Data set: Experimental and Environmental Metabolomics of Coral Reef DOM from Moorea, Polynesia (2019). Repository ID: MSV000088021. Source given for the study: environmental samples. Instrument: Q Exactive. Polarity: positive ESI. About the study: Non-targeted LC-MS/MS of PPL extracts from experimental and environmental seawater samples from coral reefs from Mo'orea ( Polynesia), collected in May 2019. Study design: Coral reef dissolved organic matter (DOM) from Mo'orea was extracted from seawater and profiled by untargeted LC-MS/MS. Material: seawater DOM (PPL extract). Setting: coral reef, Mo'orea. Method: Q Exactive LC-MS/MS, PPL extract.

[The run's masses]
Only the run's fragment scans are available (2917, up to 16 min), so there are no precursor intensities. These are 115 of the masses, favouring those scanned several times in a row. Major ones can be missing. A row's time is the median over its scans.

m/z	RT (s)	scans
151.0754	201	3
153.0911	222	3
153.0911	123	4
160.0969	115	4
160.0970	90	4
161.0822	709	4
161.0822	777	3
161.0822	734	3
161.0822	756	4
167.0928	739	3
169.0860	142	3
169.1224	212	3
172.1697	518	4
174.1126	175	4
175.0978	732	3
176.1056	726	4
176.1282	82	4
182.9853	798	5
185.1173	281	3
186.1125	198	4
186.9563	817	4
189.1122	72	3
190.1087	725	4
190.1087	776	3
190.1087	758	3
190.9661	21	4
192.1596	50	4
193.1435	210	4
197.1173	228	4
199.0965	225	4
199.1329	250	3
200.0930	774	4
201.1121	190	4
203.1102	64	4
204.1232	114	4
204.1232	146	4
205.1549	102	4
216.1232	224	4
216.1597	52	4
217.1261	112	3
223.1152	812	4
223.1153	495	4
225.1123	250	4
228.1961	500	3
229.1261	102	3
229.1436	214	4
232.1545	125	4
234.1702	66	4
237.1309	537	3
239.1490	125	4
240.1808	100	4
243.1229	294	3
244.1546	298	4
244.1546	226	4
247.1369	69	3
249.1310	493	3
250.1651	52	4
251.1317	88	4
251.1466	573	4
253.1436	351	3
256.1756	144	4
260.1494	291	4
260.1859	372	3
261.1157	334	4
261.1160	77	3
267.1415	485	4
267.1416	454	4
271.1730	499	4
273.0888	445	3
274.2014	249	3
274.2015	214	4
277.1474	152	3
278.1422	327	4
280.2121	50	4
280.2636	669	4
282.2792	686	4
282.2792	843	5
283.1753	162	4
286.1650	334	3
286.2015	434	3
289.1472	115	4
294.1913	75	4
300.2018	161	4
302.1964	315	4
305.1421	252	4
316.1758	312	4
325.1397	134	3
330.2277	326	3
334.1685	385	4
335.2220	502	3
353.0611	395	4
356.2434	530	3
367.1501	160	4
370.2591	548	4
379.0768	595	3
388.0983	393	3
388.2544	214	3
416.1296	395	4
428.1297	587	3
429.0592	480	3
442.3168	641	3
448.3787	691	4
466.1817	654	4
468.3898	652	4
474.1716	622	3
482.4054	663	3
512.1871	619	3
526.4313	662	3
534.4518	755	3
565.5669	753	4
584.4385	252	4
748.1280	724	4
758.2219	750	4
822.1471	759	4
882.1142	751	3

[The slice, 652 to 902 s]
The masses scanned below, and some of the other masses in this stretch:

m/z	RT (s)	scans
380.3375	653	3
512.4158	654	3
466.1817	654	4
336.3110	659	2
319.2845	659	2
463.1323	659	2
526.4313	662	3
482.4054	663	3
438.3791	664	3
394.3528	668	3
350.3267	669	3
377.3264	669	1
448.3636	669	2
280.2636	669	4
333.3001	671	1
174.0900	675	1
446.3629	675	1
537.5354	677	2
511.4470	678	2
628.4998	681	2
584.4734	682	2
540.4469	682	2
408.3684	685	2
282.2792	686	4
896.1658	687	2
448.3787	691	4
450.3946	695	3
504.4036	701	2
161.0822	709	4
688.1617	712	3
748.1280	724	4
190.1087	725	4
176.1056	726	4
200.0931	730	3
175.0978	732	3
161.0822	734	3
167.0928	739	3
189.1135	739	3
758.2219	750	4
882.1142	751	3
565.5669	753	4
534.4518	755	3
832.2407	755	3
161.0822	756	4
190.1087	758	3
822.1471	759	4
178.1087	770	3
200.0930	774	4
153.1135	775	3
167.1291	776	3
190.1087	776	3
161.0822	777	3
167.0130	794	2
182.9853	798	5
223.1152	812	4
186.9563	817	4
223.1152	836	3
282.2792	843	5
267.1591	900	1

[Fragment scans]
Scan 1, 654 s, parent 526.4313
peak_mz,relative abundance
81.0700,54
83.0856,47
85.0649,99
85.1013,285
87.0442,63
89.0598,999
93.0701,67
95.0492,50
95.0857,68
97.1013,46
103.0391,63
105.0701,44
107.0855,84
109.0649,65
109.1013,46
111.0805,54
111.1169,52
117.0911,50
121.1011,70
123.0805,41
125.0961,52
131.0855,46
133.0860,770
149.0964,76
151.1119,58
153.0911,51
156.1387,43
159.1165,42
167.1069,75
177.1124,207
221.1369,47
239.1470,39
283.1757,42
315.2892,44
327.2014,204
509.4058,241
Ion C27H60NO8+, likely [M+NH4]+ of C27H56O8; structure open. Estimated probability 0.90. Likely class: Organooxygen compounds.
Structure candidates for C27H56O8 [M+NH4]+, most likely first:
CCCCCCCCCCCCCOCCOCCOCCOCCOCCOCCOCCO: 0.19
CCCCCCCCCCCC(C)OCCOCCOCCOCCOCCOCCOCCO (in silico): 0.10
other: 0.71
Assigned peaks:
509.4058 = C27H57O8+ (loss of NH3)
327.2014 = C14H31O8+ (loss of C13H29N)
283.1757 = C12H27O7+
167.1069 = C10H15O2+
159.1165 = C12H15+
156.1387 = C9H18NO+
153.0911 = C9H13O2+
151.1119 = C10H15O+
131.0855 = C10H11+
125.0961 = C8H13O+
117.0911 = C6H13O2+
111.1169 = C8H15+
111.0805 = C7H11O+
109.1013 = C8H13+
109.0649 = C7H9O+
107.0855 = C8H11+
105.0701 = C8H9+
103.0391 = C4H7O3+
97.1013 = C7H13+
95.0857 = C7H11+
95.0492 = C6H7O+
93.0701 = C7H9+
87.0442 = C4H7O2+
85.1013 = C6H13+
85.0649 = C5H9O+
83.0856 = C6H11+
81.0700 = C6H9+

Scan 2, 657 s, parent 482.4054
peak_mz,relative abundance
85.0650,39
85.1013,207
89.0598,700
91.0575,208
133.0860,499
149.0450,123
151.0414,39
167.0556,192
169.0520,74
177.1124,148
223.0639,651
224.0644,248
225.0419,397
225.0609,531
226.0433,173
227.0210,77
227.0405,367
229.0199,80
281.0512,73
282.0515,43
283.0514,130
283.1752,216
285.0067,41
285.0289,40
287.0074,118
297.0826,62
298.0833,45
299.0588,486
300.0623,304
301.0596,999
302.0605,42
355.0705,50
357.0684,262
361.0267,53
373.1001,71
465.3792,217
Ion C25H56NO7+, likely [M+NH4]+ of C25H52O7; structure open.

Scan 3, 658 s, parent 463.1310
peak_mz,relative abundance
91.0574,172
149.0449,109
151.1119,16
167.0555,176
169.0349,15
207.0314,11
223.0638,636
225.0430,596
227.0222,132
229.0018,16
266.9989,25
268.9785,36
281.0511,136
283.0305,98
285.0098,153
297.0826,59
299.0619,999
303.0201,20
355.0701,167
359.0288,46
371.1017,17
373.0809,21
C23H25F3N2O5S, [M+H-2H2O]+, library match (level 2). SMILES CC1CN(c2ccc(OC(F)(F)F)cc2)CC(C)N1S(=O)(=O)c1cccc2c1CC(C(=O)O)C2.
Assigned peaks:
359.0288 = C17H9F2N2O3S+ (loss of C6H13F)
355.0701 = C19H10F3N2O2+
303.0201 = C15H6F3N2S+ (loss of C8H16O3)
299.0619 = C16H13NO3S+•
297.0826 = C20H10FN2+
91.0574 = C4H11S+

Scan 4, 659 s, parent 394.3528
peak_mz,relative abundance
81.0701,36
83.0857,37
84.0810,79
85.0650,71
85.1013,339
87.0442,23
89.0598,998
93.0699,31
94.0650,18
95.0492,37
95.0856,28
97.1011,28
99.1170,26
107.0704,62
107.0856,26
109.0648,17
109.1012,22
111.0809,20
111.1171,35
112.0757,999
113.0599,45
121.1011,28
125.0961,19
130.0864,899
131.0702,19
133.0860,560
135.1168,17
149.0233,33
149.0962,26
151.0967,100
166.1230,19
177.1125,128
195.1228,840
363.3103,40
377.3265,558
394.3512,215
Ion formula probably C21H48NO5+. Estimated probability 0.76.
Assigned peaks:
394.3512 = C21H48NO5+ (precursor)
377.3265 = C21H45O5+ (loss of NH3)
363.3103 = C20H43O5+ (loss of CH5N)
195.1228 = C8H19O5+ (loss of C13H29N)
151.0967 = C6H15O4+
113.0599 = C6H9O2+
107.0704 = C4H11O3+
85.1013 = C6H13+
85.0650 = C5H9O+

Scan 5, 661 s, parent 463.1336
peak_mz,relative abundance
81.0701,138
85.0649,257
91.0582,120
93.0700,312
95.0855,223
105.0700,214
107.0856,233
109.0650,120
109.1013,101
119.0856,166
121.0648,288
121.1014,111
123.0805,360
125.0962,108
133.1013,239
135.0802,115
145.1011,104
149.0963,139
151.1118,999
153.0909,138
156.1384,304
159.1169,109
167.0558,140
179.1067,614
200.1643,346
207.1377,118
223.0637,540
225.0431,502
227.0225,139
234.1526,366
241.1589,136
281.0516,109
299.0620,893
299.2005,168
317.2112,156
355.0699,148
By mass alone: 159.1169 C12H15+, 156.1384 C9H18NO+, 151.1118 C10H15O+, 145.1011 C11H13+, 125.0962 C8H13O+, 121.0648 C8H9O+, 119.0856 C9H11+, 109.1013 C8H13+, 109.0650 C7H9O+, 107.0856 C8H11+, 105.0700 C8H9+, 95.0855 C7H11+, 93.0700 C7H9+, 85.0649 C5H9O+, 81.0701 C6H9+.

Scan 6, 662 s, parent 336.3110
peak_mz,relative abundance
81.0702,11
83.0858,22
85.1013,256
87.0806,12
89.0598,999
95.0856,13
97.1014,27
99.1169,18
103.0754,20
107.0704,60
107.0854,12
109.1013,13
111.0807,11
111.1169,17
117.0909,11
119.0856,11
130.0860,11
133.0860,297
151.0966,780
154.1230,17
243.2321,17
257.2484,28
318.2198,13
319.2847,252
[M+NH4]+ of C18H38O4; probably Triethylene Glycol Monododecyl Ether, CCCCCCCCCCCCOCCOCCOCCO or a near isomer. Estimated probability 0.72. Likely class: Organooxygen compounds.
Assigned peaks:
319.2847 = C18H39O4+ (loss of NH3)
151.0966 = C6H15O4+ (loss of C12H27N)
107.0704 = C4H11O3+
85.1013 = C6H13+

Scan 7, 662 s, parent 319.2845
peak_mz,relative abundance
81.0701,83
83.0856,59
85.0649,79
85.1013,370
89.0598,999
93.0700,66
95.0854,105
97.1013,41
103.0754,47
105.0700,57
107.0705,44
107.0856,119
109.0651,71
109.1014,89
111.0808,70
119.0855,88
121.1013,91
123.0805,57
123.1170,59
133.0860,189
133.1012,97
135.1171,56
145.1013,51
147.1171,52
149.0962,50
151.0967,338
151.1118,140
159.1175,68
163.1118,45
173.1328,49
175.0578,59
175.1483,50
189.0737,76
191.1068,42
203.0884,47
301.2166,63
Elutes with scan 6, and the two masses fit one molecule, C18H38O4, as [M+NH4]+ there and [M+H]+ here. Tentatively Triethylene Glycol Monododecyl Ether, CCCCCCCCCCCCOCCOCCOCCO or a related isomer (C18H38O4, [M+H]+). A better scan would help confirm this. Estimated probability 0.51.
Assigned peaks:
175.1483 = C13H19+
151.1118 = C10H15O+
151.0967 = C6H15O4+ (loss of C12H24)
147.1171 = C11H15+
135.1171 = C10H15+
123.1170 = C9H15+
119.0855 = C9H11+
111.0808 = C7H11O+
109.1014 = C8H13+
109.0651 = C7H9O+
107.0856 = C8H11+
107.0705 = C4H11O3+
105.0700 = C8H9+
103.0754 = C5H11O2+
97.1013 = C7H13+
95.0854 = C7H11+
93.0700 = C7H9+
85.1013 = C6H13+
85.0649 = C5H9O+
83.0856 = C6H11+
81.0701 = C6H9+

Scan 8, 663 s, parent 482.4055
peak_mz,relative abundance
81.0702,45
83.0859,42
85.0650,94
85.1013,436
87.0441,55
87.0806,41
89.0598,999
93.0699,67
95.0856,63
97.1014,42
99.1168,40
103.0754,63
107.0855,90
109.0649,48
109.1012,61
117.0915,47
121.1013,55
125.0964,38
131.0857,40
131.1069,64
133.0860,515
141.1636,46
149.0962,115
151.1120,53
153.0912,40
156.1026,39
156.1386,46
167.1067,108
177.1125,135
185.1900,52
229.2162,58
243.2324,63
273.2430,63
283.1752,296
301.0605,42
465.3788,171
Ion C25H56NO7+, likely [M+NH4]+ of C25H52O7; structure open. Estimated probability 0.84. Likely class: Organooxygen compounds. A better scan would help confirm this.
Structure candidates for C25H52O7 [M+NH4]+, most likely first:
CCCCCCCCCCCCCOCCOCCOCCOCCOCCOCCO: 0.22
CCCCCCCCCCCC(C)OCCOCCOCCOCCOCCOCCO (in silico): 0.06
other: 0.72
Assigned peaks:
465.3788 = C25H53O7+ (loss of NH3)
283.1752 = C12H27O7+ (loss of C13H29N)
243.2324 = C15H31O2+
229.2162 = C14H29O2+
185.1900 = C12H25O+
167.1067 = C10H15O2+
156.1386 = C9H18NO+
153.0912 = C9H13O2+
151.1120 = C10H15O+
141.1636 = C10H21+
131.1069 = C7H15O2+
117.0915 = C6H13O2+
109.1012 = C8H13+
109.0649 = C7H9O+
107.0855 = C8H11+
103.0754 = C5H11O2+
97.1014 = C7H13+
95.0856 = C7H11+
93.0699 = C7H9+
87.0806 = C5H11O+
87.0441 = C4H7O2+
85.1013 = C6H13+
85.0650 = C5H9O+
83.0859 = C6H11+
81.0702 = C6H9+

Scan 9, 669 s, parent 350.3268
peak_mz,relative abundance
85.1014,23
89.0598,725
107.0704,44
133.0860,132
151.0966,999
Tentatively 2-[2-(2-tridecoxyethoxy)ethoxy]ethanol, CCCCCCCCCCCCCOCCOCCOCCO or a related isomer (C19H40O4, [M+NH4]+). Estimated probability 0.50. Likely class: Organooxygen compounds.
Assigned peaks:
151.0966 = C6H15O4+ (loss of C13H29N)
107.0704 = C4H11O3+

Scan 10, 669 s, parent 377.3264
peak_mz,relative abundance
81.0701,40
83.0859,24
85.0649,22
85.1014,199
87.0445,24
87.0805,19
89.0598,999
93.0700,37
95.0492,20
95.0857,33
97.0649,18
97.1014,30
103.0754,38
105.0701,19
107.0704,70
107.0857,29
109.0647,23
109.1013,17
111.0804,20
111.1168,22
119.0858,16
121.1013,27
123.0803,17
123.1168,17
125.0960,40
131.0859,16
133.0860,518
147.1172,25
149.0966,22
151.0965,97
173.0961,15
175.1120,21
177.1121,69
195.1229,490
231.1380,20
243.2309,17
Tentatively 2-[2-[2-(2-tridecoxyethoxy)ethoxy]ethoxy]ethanol, CCCCCCCCCCCCCOCCOCCOCCOCCO or a related isomer (C21H44O5, [M+H]+). Estimated probability 0.61. Likely class: Organooxygen compounds.
Assigned peaks:
195.1229 = C8H19O5+ (loss of C13H26)
151.0965 = C6H15O4+
107.0704 = C4H11O3+
85.1014 = C6H13+

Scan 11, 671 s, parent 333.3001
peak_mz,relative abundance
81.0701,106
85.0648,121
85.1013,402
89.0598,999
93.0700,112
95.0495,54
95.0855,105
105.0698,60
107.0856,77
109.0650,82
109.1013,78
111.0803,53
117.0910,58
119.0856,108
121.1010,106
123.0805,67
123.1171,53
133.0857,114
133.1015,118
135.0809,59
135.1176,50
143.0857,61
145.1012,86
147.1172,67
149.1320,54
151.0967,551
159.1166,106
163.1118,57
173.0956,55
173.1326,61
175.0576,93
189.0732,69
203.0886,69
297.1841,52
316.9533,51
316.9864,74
Comes out with scan 9, and the two masses fit one molecule, C19H40O4, as [M+NH4]+ there and [M+H]+ here. Tentatively 2-[2-(2-tridecoxyethoxy)ethoxy]ethanol, CCCCCCCCCCCCCOCCOCCOCCO or a related isomer (C19H40O4, [M+H]+). Estimated probability 0.51. Likely class: Organooxygen compounds.
Structure candidates for C19H40O4 [M+H]+, most likely first:
2-[2-(2-tridecoxyethoxy)ethoxy]ethanol, CCCCCCCCCCCCCOCCOCCOCCO: 0.17
other: 0.83
Assigned peaks:
151.0967 = C6H15O4+ (loss of C13H26)
149.1320 = C11H17+
147.1172 = C11H15+
135.1176 = C10H15+
123.1171 = C9H15+
119.0856 = C9H11+
117.0910 = C6H13O2+
111.0803 = C7H11O+
109.1013 = C8H13+
109.0650 = C7H9O+
107.0856 = C8H11+
105.0698 = C8H9+
95.0855 = C7H11+
95.0495 = C6H7O+
93.0700 = C7H9+
85.1013 = C6H13+
85.0648 = C5H9O+
81.0701 = C6H9+

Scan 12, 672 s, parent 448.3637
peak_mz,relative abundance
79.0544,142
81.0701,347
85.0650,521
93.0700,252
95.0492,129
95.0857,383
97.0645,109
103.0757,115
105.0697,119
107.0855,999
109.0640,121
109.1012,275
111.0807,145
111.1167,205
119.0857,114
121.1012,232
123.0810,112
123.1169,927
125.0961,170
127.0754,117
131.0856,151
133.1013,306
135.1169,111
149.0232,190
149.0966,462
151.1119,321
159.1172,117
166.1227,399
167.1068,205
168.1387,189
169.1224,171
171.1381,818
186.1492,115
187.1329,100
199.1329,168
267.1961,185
Composition C24H50NO6+; not identified further. A better scan would help confirm this. Estimated probability 0.96.
Assigned peaks:
199.1329 = C11H19O3+
187.1329 = C10H19O3+
186.1492 = C10H20NO2+
171.1381 = C10H19O2+
169.1224 = C10H17O2+
168.1387 = C10H18NO+
167.1068 = C10H15O2+
166.1227 = C10H16NO+
159.1172 = C12H15+
151.1119 = C10H15O+
135.1169 = C10H15+
131.0856 = C10H11+
127.0754 = C7H11O2+
125.0961 = C8H13O+
123.1169 = C9H15+
119.0857 = C9H11+
111.1167 = C8H15+
111.0807 = C7H11O+
109.1012 = C8H13+
109.0640 = C7H9O+
107.0855 = C8H11+
105.0697 = C8H9+
103.0757 = C5H11O2+
97.0645 = C6H9O+
95.0857 = C7H11+
95.0492 = C6H7O+
93.0700 = C7H9+
85.0650 = C5H9O+
81.0701 = C6H9+
79.0544 = C6H7+

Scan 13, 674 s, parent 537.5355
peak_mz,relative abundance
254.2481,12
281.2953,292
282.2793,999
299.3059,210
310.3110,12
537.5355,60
[M+H]+ of C34H68N2O2; probably N-[2-(hexadecanoylamino)ethyl]hexadecanamide, CCCCCCCCCCCCCCCC(=O)NCCNC(=O)CCCCCCCCCCCCCCC or a near isomer. Estimated probability 0.73. Likely class: Fatty Acyls.
Assigned peaks:
537.5355 = C34H69N2O2+ (precursor)
299.3059 = C18H39N2O+
282.2793 = C18H36NO+
281.2953 = C18H37N2+

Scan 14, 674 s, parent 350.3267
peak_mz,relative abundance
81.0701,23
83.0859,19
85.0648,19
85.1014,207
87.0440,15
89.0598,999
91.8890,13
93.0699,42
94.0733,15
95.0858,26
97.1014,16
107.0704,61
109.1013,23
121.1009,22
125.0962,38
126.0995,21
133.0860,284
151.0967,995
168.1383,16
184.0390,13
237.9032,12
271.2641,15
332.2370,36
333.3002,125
Tentatively 2-[2-(2-tridecoxyethoxy)ethoxy]ethanol, CCCCCCCCCCCCCOCCOCCOCCO or a related isomer (C19H40O4, [M+NH4]+). Estimated probability 0.58. Likely class: Organooxygen compounds.
Assigned peaks:
333.3002 = C19H41O4+ (loss of NH3)
151.0967 = C6H15O4+ (loss of C13H29N)
107.0704 = C4H11O3+
93.0699 = C7H9+
85.1014 = C6H13+

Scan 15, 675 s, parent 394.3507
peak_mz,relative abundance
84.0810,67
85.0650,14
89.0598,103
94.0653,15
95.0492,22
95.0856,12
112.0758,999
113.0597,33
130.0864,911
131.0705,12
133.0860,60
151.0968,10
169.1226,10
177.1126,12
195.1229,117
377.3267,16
Appears at about the same time as scan 10, and together they fit one molecule, C21H44O5, as [M+H]+ there and [M+NH4]+ here. Going by this scan only: By mass alone: 130.0864 C6H12NO2+, 112.0758 C6H10NO+, 89.0598 C4H9O2+, 84.0810 C5H10N+.

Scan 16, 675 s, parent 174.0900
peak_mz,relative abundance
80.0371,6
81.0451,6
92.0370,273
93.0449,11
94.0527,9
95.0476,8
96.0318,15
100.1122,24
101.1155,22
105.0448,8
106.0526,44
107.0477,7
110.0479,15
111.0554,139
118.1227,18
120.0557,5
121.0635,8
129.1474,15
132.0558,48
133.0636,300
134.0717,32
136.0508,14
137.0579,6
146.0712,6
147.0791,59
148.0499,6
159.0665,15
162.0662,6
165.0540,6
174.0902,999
Mass differences fit HCN to 147.0791. By mass alone: 134.0717 C7H8N3+, 132.0558 C7H6N3+, 100.1122 C6H14N+.

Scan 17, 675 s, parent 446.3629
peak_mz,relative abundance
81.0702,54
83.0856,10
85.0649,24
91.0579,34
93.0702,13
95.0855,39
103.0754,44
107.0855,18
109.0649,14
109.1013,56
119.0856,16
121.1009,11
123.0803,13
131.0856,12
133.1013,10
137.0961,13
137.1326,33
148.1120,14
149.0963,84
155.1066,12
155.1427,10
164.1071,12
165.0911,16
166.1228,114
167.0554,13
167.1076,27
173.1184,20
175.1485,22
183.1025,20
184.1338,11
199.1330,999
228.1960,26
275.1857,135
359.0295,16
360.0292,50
Ion C28H48NO3+, likely [M+H]+ of C28H47NO3; structure open. Estimated probability 0.78.
Assigned peaks:
199.1330 = C11H19O3+
166.1228 = C10H16NO+
109.1013 = C8H13+
103.0754 = C5H11O2+
81.0702 = C6H9+

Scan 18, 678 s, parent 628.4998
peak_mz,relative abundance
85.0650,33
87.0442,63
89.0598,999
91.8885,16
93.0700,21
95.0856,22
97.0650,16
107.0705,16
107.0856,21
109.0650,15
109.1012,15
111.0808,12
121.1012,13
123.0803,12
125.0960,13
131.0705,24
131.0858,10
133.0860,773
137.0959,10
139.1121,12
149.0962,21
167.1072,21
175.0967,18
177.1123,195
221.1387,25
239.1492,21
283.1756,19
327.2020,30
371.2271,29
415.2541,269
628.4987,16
Tentatively CCCCCCCCCCCCCCOCCOCCOCCOCCOCCOCCOCCOCCOCCO or a related isomer (C32H66O10, [M+NH4]+). Estimated probability 0.65. Likely class: Organooxygen compounds.
Assigned peaks:
628.4987 = C32H70NO10+ (precursor)
415.2541 = C18H39O10+
177.1123 = C8H17O4+
89.0598 = C4H9O2+
87.0442 = C4H7O2+

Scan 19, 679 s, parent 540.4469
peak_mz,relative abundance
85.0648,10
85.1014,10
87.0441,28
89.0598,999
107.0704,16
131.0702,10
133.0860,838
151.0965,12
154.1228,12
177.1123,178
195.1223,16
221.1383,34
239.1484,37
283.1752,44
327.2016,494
Tentatively CCCCCCCCCCCCCCOCCOCCOCCOCCOCCOCCOCCO or a related isomer (C28H58O8, [M+NH4]+). Estimated probability 0.61. Likely class: Organooxygen compounds.
Assigned peaks:
327.2016 = C14H31O8+
283.1752 = C12H27O7+

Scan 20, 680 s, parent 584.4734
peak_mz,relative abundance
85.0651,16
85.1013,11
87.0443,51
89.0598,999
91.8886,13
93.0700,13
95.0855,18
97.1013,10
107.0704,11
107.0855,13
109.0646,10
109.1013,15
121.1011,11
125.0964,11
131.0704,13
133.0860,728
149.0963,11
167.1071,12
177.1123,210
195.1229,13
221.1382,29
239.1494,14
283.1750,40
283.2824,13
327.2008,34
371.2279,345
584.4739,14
Tentatively CCCCCCCCCCCCCCOCCOCCOCCOCCOCCOCCOCCOCCO or a related isomer (C30H62O9, [M+NH4]+). Estimated probability 0.60. Likely class: Organooxygen compounds.
Assigned peaks:
584.4739 = C30H66NO9+ (precursor)
371.2279 = C16H35O9+
283.1750 = C12H27O7+
177.1123 = C8H17O4+
89.0598 = C4H9O2+
87.0443 = C4H7O2+

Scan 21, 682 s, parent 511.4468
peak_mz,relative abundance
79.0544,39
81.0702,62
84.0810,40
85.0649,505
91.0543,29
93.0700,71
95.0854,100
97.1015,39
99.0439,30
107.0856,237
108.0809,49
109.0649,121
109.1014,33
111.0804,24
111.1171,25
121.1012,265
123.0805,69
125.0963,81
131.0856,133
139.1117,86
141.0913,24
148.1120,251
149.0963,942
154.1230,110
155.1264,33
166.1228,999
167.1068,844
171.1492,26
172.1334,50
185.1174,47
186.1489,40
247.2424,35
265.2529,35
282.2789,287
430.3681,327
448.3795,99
Ion formula probably C30H59N2O4+. Estimated probability 0.65.
Assigned peaks:
448.3795 = C28H50NO3+
430.3681 = C28H48NO2+
282.2789 = C18H36NO+
185.1174 = C10H17O3+
172.1334 = C9H18NO2+
167.1068 = C10H15O2+
166.1228 = C10H16NO+
154.1230 = C9H16NO+
148.1120 = C10H14N+
139.1117 = C9H15O+
131.0856 = C10H11+
125.0963 = C8H13O+
109.0649 = C7H9O+
108.0809 = C7H10N+
107.0856 = C8H11+
95.0854 = C7H11+
93.0700 = C7H9+
85.0649 = C5H9O+
84.0810 = C5H10N+
81.0702 = C6H9+

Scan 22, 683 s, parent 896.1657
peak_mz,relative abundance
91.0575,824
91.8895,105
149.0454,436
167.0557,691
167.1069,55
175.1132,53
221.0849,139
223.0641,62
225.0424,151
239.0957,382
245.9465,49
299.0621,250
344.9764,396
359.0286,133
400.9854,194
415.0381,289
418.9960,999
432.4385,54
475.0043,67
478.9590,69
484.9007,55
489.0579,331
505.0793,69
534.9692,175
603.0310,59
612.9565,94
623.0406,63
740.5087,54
By mass alone: 167.1069 C10H15O2+, 149.0454 C6H5N4O+.

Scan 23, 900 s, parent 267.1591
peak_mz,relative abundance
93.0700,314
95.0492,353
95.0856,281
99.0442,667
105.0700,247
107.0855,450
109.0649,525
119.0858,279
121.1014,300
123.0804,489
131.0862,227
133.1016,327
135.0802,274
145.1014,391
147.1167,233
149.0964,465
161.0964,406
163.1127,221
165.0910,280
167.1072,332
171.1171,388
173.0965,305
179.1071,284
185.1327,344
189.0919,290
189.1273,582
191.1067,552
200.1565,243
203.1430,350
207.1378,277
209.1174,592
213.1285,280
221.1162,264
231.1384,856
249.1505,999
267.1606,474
Composition C15H23O4+; not identified further. Estimated probability 1.00.
Structure candidates, most likely first:
Dihydroartemisinin, CC1CCC2C(C)C(O)OC3OC4(C)CCC1C32OO4 as [M+H-H2O]+: 0.05
CC1=COC2OC3(C)CCC4C(C)CCC1C24OO3 as [M+H]+: 0.05
other: 0.90
Assigned peaks:
267.1606 = C15H23O4+ (precursor)
231.1384 = C15H19O2+ (loss of 2 H2O)
213.1285 = C15H17O+ (loss of 3 H2O)
209.1174 = C12H17O3+ (loss of C3H6O)
207.1378 = C13H19O2+ (loss of C2H4O2)
203.1430 = C14H19O+ (loss of CH2O2 + H2O)
191.1067 = C12H15O2+ (loss of C3H8O2)
189.1273 = C13H17O+ (loss of C2H6O3)
189.0919 = C12H13O2+
185.1327 = C14H17+
179.1071 = C11H15O2+ (loss of C4H8O2)
173.0965 = C12H13O+
171.1171 = C13H15+
167.1072 = C10H15O2+ (loss of C5H8O2)
165.0910 = C10H13O2+ (loss of C5H10O2)
163.1127 = C11H15O+ (loss of C4H8O3)
161.0964 = C11H13O+ (loss of C4H10O3)
147.1167 = C11H15+ (loss of C4H8O4)
145.1014 = C11H13+ (loss of C4H10O4)
131.0862 = C10H11+ (loss of C5H12O4)
119.0858 = C9H11+ (loss of C6H12O4)
109.0649 = C7H9O+ (loss of C8H14O3)
107.0855 = C8H11+ (loss of C7H12O4)
105.0700 = C8H9+ (loss of C7H14O4)
99.0442 = C5H7O2+ (loss of C10H16O2)
95.0856 = C7H11+ (loss of C8H12O4)
95.0492 = C6H7O+ (loss of C9H16O3)
93.0700 = C7H9+ (loss of C8H14O4)

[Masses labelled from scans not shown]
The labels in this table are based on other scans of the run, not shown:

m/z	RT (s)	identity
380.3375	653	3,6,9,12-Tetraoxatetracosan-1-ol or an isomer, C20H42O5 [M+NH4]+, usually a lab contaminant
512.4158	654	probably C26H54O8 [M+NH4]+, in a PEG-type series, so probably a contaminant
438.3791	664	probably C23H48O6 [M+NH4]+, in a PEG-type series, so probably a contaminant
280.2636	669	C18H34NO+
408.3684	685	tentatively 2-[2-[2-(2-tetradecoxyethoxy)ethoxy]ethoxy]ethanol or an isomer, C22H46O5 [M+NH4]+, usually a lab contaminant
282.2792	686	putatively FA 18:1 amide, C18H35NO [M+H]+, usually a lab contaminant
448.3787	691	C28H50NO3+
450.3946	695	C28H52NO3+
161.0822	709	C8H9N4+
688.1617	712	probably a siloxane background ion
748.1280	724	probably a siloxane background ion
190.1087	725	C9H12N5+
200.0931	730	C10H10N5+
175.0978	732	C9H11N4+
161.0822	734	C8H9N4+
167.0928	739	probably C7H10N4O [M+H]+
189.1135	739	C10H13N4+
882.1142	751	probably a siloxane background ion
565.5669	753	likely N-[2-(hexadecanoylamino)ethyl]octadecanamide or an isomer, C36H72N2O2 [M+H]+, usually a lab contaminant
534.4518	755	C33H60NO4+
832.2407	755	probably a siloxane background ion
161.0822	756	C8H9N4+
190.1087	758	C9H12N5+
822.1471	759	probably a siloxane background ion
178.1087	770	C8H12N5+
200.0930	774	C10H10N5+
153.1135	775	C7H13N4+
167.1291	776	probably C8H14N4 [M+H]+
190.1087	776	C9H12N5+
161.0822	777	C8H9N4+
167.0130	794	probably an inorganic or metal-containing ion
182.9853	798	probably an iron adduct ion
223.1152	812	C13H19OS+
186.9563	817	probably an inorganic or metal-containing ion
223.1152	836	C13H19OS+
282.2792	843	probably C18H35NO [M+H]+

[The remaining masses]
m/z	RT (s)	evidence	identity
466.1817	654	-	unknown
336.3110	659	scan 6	likely Triethylene Glycol Monododecyl Ether or an isomer, C18H38O4 [M+NH4]+, usually a lab contaminant
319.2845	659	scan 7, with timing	probably [M+H]+ of the molecule that gives 336.3110 (likely Triethylene Glycol Monododecyl Ether or an isomer), usually a lab contaminant
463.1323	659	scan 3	putatively CC1CN(c2ccc(OC(F)(F)F)cc2)CC(C)N1S(=O)(=O)c1cccc2c1CC(C(=O)O)C2, C23H25F3N2O5S [M+H-2H2O]+
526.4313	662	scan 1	probably C27H56O8 [M+NH4]+, in a PEG-type series, so probably a contaminant
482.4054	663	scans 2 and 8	probably C25H52O7 [M+NH4]+, in a PEG-type series, so probably a contaminant
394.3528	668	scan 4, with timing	probably [M+NH4]+ of the molecule that gives 377.3264 (C21H44O5), usually a lab contaminant
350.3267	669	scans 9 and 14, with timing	probably [M+NH4]+ of the molecule that gives 333.3001 (tentatively 2-[2-(2-tridecoxyethoxy)ethoxy]ethanol or an isomer), usually a lab contaminant
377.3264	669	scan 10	tentatively 2-[2-[2-(2-tridecoxyethoxy)ethoxy]ethoxy]ethanol or an isomer, C21H44O5 [M+H]+, usually a lab contaminant
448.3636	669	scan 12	probably C24H50NO6+
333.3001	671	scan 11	tentatively 2-[2-(2-tridecoxyethoxy)ethoxy]ethanol or an isomer, C19H40O4 [M+H]+, usually a lab contaminant
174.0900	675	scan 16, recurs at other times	unknown (perhaps background, or a peak's tail)
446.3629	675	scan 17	probably C28H47NO3 [M+H]+
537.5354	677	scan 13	likely N-[2-(hexadecanoylamino)ethyl]hexadecanamide or an isomer, C34H68N2O2 [M+H]+, usually a lab contaminant
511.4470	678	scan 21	tentatively C30H59N2O4+
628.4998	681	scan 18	tentatively CCCCCCCCCCCCCCOCCOCCOCCOCCOCCOCCOCCOCCOCCO or an isomer, C32H66O10 [M+NH4]+, usually a lab contaminant
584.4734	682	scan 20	tentatively CCCCCCCCCCCCCCOCCOCCOCCOCCOCCOCCOCCOCCO or an isomer, C30H62O9 [M+NH4]+, usually a lab contaminant
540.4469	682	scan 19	tentatively CCCCCCCCCCCCCCOCCOCCOCCOCCOCCOCCOCCO or an isomer, C28H58O8 [M+NH4]+, usually a lab contaminant
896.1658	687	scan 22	unknown
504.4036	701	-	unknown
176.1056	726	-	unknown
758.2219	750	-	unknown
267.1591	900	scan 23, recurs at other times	C15H23O4+ (perhaps background, or a peak's tail)

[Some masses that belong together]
- At 659 s, 2 masses probably come from one molecule, likely Triethylene Glycol Monododecyl Ether or an isomer (C18H38O4), usually a lab contaminant: 336.3110 [M+NH4]+ and 319.2845 [M+H]+.
- At 669 s, 2 masses probably come from one molecule, tentatively 2-[2-[2-(2-tridecoxyethoxy)ethoxy]ethoxy]ethanol or an isomer (C21H44O5), usually a lab contaminant: 377.3264 [M+H]+ and 394.3528 [M+NH4]+.
- At 671 s, 2 masses probably come from one molecule, tentatively 2-[2-(2-tridecoxyethoxy)ethoxy]ethanol or an isomer (C19H40O4), usually a lab contaminant: 333.3001 [M+H]+ and 350.3267 [M+NH4]+.